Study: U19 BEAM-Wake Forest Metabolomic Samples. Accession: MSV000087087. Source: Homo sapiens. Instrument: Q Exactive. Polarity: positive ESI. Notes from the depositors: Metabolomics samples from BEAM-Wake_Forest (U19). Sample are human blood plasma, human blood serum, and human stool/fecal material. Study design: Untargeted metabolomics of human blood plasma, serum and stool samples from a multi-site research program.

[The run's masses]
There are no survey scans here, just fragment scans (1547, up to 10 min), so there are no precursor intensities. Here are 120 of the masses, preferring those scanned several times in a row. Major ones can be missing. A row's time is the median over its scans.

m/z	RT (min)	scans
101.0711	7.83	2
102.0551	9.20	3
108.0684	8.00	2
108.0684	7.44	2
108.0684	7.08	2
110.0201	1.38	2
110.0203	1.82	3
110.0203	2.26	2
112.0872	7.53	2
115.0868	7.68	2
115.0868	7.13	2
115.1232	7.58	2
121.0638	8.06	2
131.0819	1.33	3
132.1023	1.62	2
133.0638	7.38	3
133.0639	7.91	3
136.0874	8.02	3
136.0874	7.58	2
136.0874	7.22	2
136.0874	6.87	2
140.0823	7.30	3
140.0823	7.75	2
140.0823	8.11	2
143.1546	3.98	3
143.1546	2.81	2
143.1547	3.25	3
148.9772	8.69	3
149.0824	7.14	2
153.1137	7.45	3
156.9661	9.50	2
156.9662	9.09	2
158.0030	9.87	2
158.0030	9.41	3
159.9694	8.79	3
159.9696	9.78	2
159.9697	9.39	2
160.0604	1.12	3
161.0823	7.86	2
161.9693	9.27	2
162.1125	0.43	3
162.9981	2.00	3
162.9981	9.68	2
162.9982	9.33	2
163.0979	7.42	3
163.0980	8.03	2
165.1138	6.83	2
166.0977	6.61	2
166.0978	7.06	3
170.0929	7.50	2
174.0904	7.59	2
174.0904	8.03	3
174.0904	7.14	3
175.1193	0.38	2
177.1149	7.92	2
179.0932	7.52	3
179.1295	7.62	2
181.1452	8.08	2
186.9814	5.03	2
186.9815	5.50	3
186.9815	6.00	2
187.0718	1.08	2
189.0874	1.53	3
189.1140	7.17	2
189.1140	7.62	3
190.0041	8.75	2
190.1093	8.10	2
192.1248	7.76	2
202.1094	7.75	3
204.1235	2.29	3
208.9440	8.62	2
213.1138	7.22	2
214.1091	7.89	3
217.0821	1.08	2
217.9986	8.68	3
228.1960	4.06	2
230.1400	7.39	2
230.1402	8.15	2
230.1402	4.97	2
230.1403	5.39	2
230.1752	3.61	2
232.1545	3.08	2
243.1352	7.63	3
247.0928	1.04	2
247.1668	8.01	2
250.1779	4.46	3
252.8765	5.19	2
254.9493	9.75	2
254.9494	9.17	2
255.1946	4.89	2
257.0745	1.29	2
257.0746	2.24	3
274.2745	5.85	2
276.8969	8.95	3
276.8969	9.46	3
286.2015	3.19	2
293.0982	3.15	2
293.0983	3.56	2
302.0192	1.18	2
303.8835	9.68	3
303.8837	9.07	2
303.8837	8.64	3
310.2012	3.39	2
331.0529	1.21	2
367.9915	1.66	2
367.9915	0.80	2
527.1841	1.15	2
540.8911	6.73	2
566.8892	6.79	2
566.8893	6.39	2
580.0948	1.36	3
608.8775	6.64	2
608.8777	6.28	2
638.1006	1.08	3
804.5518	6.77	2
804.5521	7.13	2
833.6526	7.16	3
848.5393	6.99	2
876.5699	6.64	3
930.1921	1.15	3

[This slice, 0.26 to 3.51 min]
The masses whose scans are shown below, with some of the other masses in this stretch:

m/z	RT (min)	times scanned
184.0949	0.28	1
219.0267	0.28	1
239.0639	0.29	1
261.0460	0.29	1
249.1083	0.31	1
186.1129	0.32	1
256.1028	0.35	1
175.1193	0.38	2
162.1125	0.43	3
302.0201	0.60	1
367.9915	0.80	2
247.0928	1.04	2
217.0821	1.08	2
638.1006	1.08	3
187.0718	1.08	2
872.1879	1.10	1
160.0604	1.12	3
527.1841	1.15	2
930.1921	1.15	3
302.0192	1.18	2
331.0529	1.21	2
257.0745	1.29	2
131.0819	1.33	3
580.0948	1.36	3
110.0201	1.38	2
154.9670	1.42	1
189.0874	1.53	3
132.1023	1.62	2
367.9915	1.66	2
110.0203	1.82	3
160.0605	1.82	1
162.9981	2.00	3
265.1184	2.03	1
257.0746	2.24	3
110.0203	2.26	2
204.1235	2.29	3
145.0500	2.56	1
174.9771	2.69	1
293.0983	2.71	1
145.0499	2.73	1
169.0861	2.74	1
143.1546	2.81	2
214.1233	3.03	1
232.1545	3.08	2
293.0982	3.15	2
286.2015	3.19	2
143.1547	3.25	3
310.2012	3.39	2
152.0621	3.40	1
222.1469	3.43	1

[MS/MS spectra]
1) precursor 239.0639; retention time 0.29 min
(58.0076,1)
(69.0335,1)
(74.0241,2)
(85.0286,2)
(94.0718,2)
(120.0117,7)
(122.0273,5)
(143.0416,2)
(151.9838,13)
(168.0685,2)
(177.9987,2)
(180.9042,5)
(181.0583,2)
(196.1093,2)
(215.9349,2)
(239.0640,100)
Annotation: Composition C8H12N2NaO5+; not identified further. This ion alone may not settle the call.

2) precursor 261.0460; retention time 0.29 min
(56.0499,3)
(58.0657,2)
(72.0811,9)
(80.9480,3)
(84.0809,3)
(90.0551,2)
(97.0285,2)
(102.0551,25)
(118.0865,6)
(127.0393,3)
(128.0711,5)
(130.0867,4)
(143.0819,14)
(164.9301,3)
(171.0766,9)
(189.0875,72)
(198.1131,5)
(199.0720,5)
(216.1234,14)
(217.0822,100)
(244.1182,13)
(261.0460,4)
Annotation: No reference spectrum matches. No confident formula.

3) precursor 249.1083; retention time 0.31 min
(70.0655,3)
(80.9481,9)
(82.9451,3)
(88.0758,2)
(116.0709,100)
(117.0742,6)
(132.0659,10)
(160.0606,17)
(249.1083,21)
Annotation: C9H17N2O6+; most likely C9H16N2O6 as [M+H]+. No structure assigned. Class: Carboxylic acids and derivatives.
Peak assignments: 116.0709 C5H10NO2+ loss of C4H7NO4; 132.0659 C5H10NO3+ loss of C4H7NO3; 160.0606 C6H10NO4+ loss of C3H7NO2; 249.1083 C9H17N2O6+ (precursor)
Structure candidates for C9H16N2O6 [M+H]+, most likely first: 2-[2-[bis(carboxymethyl)amino]ethyl-methylamino]acetic acid, CN(CCN(CC(=O)O)CC(=O)O)CC(=O)O: 49%; CC(NCCN(CC(=O)O)CC(=O)O)C(=O)O (in silico): 6%; not listed: 45%

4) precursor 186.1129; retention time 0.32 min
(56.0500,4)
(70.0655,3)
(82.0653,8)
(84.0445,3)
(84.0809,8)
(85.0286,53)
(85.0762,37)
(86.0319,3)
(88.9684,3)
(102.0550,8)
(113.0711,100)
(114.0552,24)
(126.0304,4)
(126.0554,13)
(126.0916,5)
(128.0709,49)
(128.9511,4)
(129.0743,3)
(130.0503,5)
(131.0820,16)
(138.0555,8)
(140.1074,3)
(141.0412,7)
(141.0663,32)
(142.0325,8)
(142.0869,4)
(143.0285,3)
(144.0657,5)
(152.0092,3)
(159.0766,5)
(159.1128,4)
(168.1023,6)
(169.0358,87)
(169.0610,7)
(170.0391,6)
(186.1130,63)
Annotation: C9H16NO3+; most likely C9H15NO3 as [M+H]+. No structure assigned. Much of the strong signal is not assigned to this ion.

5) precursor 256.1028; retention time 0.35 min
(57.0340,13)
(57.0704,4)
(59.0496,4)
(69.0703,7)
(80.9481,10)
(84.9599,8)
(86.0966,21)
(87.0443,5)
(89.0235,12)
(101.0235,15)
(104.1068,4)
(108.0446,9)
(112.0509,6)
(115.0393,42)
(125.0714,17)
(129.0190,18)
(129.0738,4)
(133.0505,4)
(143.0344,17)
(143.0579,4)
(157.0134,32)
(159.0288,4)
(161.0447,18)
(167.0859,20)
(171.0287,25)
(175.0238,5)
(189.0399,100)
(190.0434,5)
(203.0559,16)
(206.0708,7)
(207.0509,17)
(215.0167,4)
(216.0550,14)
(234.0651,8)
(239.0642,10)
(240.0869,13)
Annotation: Composition C8H18NO8+; not identified further.
Peak assignments: 57.0340 C3H5O+ loss of C5H13NO7; 69.0703 C5H9+ loss of C3H9NO8; 87.0443 C4H7O2+ loss of C4H11NO6; 89.0235 C3H5O3+ loss of C5H13NO5; 101.0235 C4H5O3+; 115.0393 C5H7O3+; 129.0190 C5H5O4+; 143.0344 C6H7O4+; 157.0134 C6H5O5+; 159.0288 C6H7O5+; 161.0447 C6H9O5+; 171.0287 C7H7O5+; 175.0238 C6H7O6+; 189.0399 C7H9O6+; 203.0559 C8H11O6+ loss of 2 H2O + NH3; 207.0509 C7H11O7+

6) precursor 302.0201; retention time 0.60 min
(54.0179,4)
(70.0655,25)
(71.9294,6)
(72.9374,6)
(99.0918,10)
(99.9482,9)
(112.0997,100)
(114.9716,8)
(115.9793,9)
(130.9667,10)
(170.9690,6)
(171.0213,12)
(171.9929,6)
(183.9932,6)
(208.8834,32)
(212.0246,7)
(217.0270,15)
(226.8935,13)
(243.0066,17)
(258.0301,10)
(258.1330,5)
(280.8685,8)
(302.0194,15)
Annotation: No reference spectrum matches. No confident formula. By mass alone: 99.0918 C5H11N2+, 70.0655 C4H8N+.

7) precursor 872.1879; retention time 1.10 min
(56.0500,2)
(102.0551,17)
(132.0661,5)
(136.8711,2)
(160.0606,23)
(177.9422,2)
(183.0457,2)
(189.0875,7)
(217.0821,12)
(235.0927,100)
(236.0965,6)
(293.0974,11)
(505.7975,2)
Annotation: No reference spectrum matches. No confident formula. By mass alone: 160.0606 C6H10NO4+, 132.0661 C5H10NO3+, 102.0551 C4H8NO2+.

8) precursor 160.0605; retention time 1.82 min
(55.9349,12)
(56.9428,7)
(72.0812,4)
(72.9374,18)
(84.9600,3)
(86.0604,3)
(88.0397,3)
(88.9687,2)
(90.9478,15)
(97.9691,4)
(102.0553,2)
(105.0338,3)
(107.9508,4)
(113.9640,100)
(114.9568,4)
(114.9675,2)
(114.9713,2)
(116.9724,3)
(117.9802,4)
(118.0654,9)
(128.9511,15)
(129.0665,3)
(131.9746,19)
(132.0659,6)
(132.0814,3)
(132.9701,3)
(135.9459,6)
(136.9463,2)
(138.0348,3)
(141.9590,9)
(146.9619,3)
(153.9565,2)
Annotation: Composition C6H10NO4+; not identified further. A better scan would help confirm this. Much of the strong signal is not assigned to this ion.

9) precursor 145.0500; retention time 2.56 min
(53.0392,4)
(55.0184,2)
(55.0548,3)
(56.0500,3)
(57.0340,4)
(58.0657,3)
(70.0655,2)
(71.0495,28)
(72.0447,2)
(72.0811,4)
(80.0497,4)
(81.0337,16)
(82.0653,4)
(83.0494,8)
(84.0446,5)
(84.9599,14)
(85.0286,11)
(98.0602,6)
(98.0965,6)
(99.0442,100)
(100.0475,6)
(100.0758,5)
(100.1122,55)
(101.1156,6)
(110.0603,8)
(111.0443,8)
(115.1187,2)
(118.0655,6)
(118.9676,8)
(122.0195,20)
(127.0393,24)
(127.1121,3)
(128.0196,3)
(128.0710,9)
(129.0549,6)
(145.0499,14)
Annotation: Composition C6H9O4+; not identified further.
Peak assignments: 57.0340 C3H5O+ loss of C3H4O3; 71.0495 C4H7O+ loss of C2H2O3; 81.0337 C5H5O+ loss of CH2O2 + H2O; 83.0494 C5H7O+ loss of CH2O3; 85.0286 C4H5O2+ loss of C2H4O2; 99.0442 C5H7O2+ loss of CH2O2; 127.0393 C6H7O3+ loss of H2O; 145.0499 C6H9O4+ (precursor)

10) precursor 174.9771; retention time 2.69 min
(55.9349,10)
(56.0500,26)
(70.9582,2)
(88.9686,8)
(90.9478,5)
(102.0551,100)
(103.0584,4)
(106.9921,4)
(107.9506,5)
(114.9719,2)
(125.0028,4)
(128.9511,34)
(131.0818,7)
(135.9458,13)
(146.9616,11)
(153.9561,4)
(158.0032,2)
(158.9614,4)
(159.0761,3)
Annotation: Likely inorganic or metal-containing ion.

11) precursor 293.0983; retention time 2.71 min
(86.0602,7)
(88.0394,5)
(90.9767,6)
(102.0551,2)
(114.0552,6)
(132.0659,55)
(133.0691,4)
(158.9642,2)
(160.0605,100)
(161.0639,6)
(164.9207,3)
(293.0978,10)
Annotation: Neutral formula C10H16N2O8 ([M+H]+); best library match EDTA, SMILES OC(=O)CN(CCN(CC(=O)O)CC(=O)O)CC(=O)O.
Peak assignments: 86.0602 C4H8NO+; 88.0394 C3H6NO2+; 102.0551 C4H8NO2+ loss of C6H9NO6; 114.0552 C5H8NO2+ loss of C5H9NO6; 132.0659 C5H10NO3+ loss of C5H7NO5; 160.0605 C6H10NO4+ (piece *CCN(CC(=O)O)CC(=O)O); 293.0978 C10H17N2O8+ (precursor)

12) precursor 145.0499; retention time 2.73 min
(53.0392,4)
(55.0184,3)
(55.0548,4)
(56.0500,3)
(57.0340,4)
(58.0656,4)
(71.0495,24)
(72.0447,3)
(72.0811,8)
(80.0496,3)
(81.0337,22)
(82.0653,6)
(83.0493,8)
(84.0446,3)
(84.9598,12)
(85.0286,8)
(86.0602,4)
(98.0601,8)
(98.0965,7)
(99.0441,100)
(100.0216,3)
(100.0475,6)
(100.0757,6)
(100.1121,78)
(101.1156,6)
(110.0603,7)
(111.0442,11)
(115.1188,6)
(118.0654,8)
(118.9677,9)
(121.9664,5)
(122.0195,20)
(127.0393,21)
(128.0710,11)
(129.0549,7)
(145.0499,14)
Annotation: Composition C6H9O4+; not identified further.
Peak assignments: 53.0392 C4H5+ loss of C2H4O4; 55.0548 C4H7+ loss of C2H2O4; 57.0340 C3H5O+ loss of C3H4O3; 71.0495 C4H7O+ loss of C2H2O3; 81.0337 C5H5O+ loss of CH2O2 + H2O; 83.0493 C5H7O+ loss of CH2O3; 85.0286 C4H5O2+ loss of C2H4O2; 99.0441 C5H7O2+ loss of CH2O2; 127.0393 C6H7O3+ loss of H2O; 145.0499 C6H9O4+ (precursor)

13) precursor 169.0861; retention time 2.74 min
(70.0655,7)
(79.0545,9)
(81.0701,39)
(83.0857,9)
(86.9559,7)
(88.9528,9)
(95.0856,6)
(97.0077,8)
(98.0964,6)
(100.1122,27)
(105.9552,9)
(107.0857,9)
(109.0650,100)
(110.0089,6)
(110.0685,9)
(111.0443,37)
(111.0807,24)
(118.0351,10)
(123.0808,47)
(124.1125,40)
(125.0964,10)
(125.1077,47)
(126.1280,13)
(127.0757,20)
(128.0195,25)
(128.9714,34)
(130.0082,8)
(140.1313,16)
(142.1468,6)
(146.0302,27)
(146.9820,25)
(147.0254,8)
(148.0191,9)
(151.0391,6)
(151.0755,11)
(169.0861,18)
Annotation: C9H13O3+; most likely C9H12O3 as [M+H]+. No structure assigned.
Peak assignments: 79.0545 C6H7+ loss of C3H6O3; 81.0701 C6H9+ loss of C3H4O3; 83.0857 C6H11+ loss of C3H2O3; 95.0856 C7H11+ loss of C2H2O3; 107.0857 C8H11+ loss of CH2O3; 109.0650 C7H9O+ loss of C2H4O2; 111.0443 C6H7O2+ loss of C3H6O; 111.0807 C7H11O+ loss of C2H2O2; 123.0808 C8H11O+ loss of CH2O2; 125.0964 C8H13O+ loss of CO2; 127.0757 C7H11O2+ loss of C2H2O; 151.0755 C9H11O2+ loss of H2O; 169.0861 C9H13O3+ (precursor)
Structure candidates for C9H12O3 [M+H]+, most likely first: 3,5-dimethyl-5-(2-oxopropyl)furan-2-one, CC(=O)CC1(C)C=C(C)C(=O)O1: 10%; 3-methyl-2-(3-oxobutyl)-2H-furan-5-one, CC(=O)CCC1OC(=O)C=C1C: 9%; CC(=O)CCC1=C(C)COC1=O (in silico): 6%; not listed: 75%

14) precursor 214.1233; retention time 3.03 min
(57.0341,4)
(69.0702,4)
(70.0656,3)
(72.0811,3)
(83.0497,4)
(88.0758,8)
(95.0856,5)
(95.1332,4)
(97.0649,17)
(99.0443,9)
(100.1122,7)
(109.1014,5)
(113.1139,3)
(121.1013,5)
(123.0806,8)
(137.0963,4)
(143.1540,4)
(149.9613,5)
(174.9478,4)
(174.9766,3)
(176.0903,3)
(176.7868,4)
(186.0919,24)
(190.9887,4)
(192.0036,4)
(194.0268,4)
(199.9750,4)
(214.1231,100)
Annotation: C14H16NO+; most likely C14H15NO as [M+H]+. No structure assigned. A better scan would help confirm this.
Peak assignments: 57.0341 C3H5O+ loss of C11H11N; 69.0702 C5H9+ loss of C9H7NO; 70.0656 C4H8N+ loss of C10H8O; 72.0811 C4H10N+ loss of C10H6O; 83.0497 C5H7O+ loss of C9H9N; 88.0758 C4H10NO+ loss of C10H6; 95.0856 C7H11+ loss of C7H5NO; 97.0649 C6H9O+ loss of C8H7N; 109.1014 C8H13+ loss of C6H3NO; 121.1013 C9H13+ loss of C5H3NO; 123.0806 C8H11O+ loss of C6H5N; 137.0963 C9H13O+ loss of C5H3N; 186.0919 C12H12NO+ loss of C2H4; 214.1231 C14H16NO+ (precursor)

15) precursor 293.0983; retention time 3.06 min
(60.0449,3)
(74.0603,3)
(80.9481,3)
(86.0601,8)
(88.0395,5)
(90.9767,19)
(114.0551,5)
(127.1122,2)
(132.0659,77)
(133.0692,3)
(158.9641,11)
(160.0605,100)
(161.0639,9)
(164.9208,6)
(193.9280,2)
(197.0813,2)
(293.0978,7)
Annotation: Putatively EDTA (C10H16N2O8, [M+H]+): C(C(=O)O)N(CCN(CC(=O)O)CC(=O)O)CC(=O)O.
Peak assignments: 60.0449 C2H6NO+; 74.0603 C3H8NO+; 86.0601 C4H8NO+; 88.0395 C3H6NO2+; 114.0551 C5H8NO2+ loss of C5H9NO6; 132.0659 C5H10NO3+ loss of C5H7NO5; 160.0605 C6H10NO4+ (piece *CCN(CC(=O)O)CC(=O)O); 293.0978 C10H17N2O8+ (precursor)

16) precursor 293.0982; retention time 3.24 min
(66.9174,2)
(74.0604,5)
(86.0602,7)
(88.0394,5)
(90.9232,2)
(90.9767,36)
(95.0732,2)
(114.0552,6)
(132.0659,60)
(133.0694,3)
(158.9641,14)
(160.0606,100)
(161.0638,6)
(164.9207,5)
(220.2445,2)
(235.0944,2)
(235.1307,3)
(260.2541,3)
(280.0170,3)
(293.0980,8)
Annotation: [M+H]+ of C10H16N2O8: EDTA, O=C(O)CN(CCN(CC(=O)O)CC(=O)O)CC(=O)O. Class: Carboxylic acids and derivatives.
Peak assignments: 74.0604 C3H8NO+; 86.0602 C4H8NO+; 88.0394 C3H6NO2+; 114.0552 C5H8NO2+ loss of C5H9NO6; 132.0659 C5H10NO3+ loss of C5H7NO5; 160.0606 C6H10NO4+ (piece *CCN(CC(=O)O)CC(=O)O); 293.0980 C10H17N2O8+ (precursor)
Structure candidates for C10H16N2O8 [M+H]+, most likely first: EDTA, O=C(O)CN(CCN(CC(=O)O)CC(=O)O)CC(=O)O: 92%; not listed: 8%

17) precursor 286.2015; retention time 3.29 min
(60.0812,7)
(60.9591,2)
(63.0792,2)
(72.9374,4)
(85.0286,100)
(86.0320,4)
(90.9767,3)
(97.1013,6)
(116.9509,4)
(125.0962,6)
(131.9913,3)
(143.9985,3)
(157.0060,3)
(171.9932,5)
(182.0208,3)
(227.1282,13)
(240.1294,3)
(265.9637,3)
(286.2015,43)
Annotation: Level 3: CAR 8:1 | C15H27NO4 | [M+H]+.
Peak assignments: 60.0812 C3H10N+; 85.0286 C4H5O2+; 97.1013 C7H13+ loss of C8H15NO4; 125.0962 C8H13O+ loss of C7H15NO3; 227.1282 C12H19O4+ loss of C3H9N; 286.2015 C15H28NO4+ (precursor)

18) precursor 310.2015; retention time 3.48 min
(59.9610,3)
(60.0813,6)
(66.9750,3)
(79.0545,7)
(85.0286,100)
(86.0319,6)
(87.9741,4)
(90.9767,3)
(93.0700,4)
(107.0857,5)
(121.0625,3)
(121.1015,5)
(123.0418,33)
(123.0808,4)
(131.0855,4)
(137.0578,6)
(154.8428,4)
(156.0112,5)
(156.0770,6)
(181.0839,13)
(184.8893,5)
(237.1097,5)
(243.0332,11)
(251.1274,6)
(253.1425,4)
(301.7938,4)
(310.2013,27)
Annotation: Fragments are those of a acylcarnitine. Mass fits CAR 10:3, C17H27NO4, as [M+H]+.
Peak assignments: 60.0813 C3H10N+; 79.0545 C6H7+; 85.0286 C4H5O2+; 107.0857 C8H11+; 121.1015 C9H13+ loss of C8H15NO4; 123.0808 C8H11O+ loss of C9H17NO3; 251.1274 C14H19O4+ loss of C3H9N; 310.2013 C17H28NO4+ (precursor)

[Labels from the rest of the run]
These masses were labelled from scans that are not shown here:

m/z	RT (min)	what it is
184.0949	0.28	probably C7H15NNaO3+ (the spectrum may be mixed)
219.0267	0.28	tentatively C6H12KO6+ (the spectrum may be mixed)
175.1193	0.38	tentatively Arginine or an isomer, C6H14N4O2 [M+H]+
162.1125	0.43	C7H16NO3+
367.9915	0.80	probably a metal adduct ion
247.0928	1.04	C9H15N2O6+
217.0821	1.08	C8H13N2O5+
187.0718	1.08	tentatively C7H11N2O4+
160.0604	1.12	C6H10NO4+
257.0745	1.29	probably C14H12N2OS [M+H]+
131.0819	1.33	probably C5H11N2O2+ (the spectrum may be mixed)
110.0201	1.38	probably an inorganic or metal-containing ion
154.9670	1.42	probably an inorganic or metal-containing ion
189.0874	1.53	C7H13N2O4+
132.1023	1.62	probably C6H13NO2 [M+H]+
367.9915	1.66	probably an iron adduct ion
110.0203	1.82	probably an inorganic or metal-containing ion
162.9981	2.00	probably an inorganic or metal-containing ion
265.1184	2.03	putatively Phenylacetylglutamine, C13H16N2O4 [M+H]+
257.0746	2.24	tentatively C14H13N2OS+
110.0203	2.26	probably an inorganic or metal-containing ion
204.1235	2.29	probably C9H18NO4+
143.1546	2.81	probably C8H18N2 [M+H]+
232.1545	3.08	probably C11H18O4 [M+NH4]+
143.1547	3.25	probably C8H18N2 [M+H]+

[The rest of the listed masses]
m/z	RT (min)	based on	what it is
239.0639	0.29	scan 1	probably C8H12N2NaO5+
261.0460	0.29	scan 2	unassigned
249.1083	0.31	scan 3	probably C9H16N2O6 [M+H]+
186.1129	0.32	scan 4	probably C9H15NO3 [M+H]+ (the spectrum may be mixed)
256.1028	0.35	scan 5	C8H18NO8+
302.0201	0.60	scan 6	unassigned
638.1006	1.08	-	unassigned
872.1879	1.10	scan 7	unassigned
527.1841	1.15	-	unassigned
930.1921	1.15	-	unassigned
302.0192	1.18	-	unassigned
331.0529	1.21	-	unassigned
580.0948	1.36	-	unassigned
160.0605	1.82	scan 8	probably C6H10NO4+ (the spectrum may be mixed)
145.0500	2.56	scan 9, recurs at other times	C6H9O4+ (perhaps background, or a peak's tail)
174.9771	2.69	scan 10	probably an inorganic or metal-containing ion
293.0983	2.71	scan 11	putatively EDTA, C10H16N2O8 [M+H]+, usually a lab contaminant
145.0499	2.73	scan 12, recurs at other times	C6H9O4+ (perhaps background, or a peak's tail)
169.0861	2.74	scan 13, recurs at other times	probably C9H12O3 [M+H]+ (perhaps background, or a peak's tail)
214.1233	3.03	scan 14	probably C14H15NO [M+H]+
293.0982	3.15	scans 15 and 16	putatively EDTA, C10H16N2O8 [M+H]+, usually a lab contaminant
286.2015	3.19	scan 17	CAR 8:1, C15H27NO4 [M+H]+
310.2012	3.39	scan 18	CAR 10:3, C17H27NO4 [M+H]+
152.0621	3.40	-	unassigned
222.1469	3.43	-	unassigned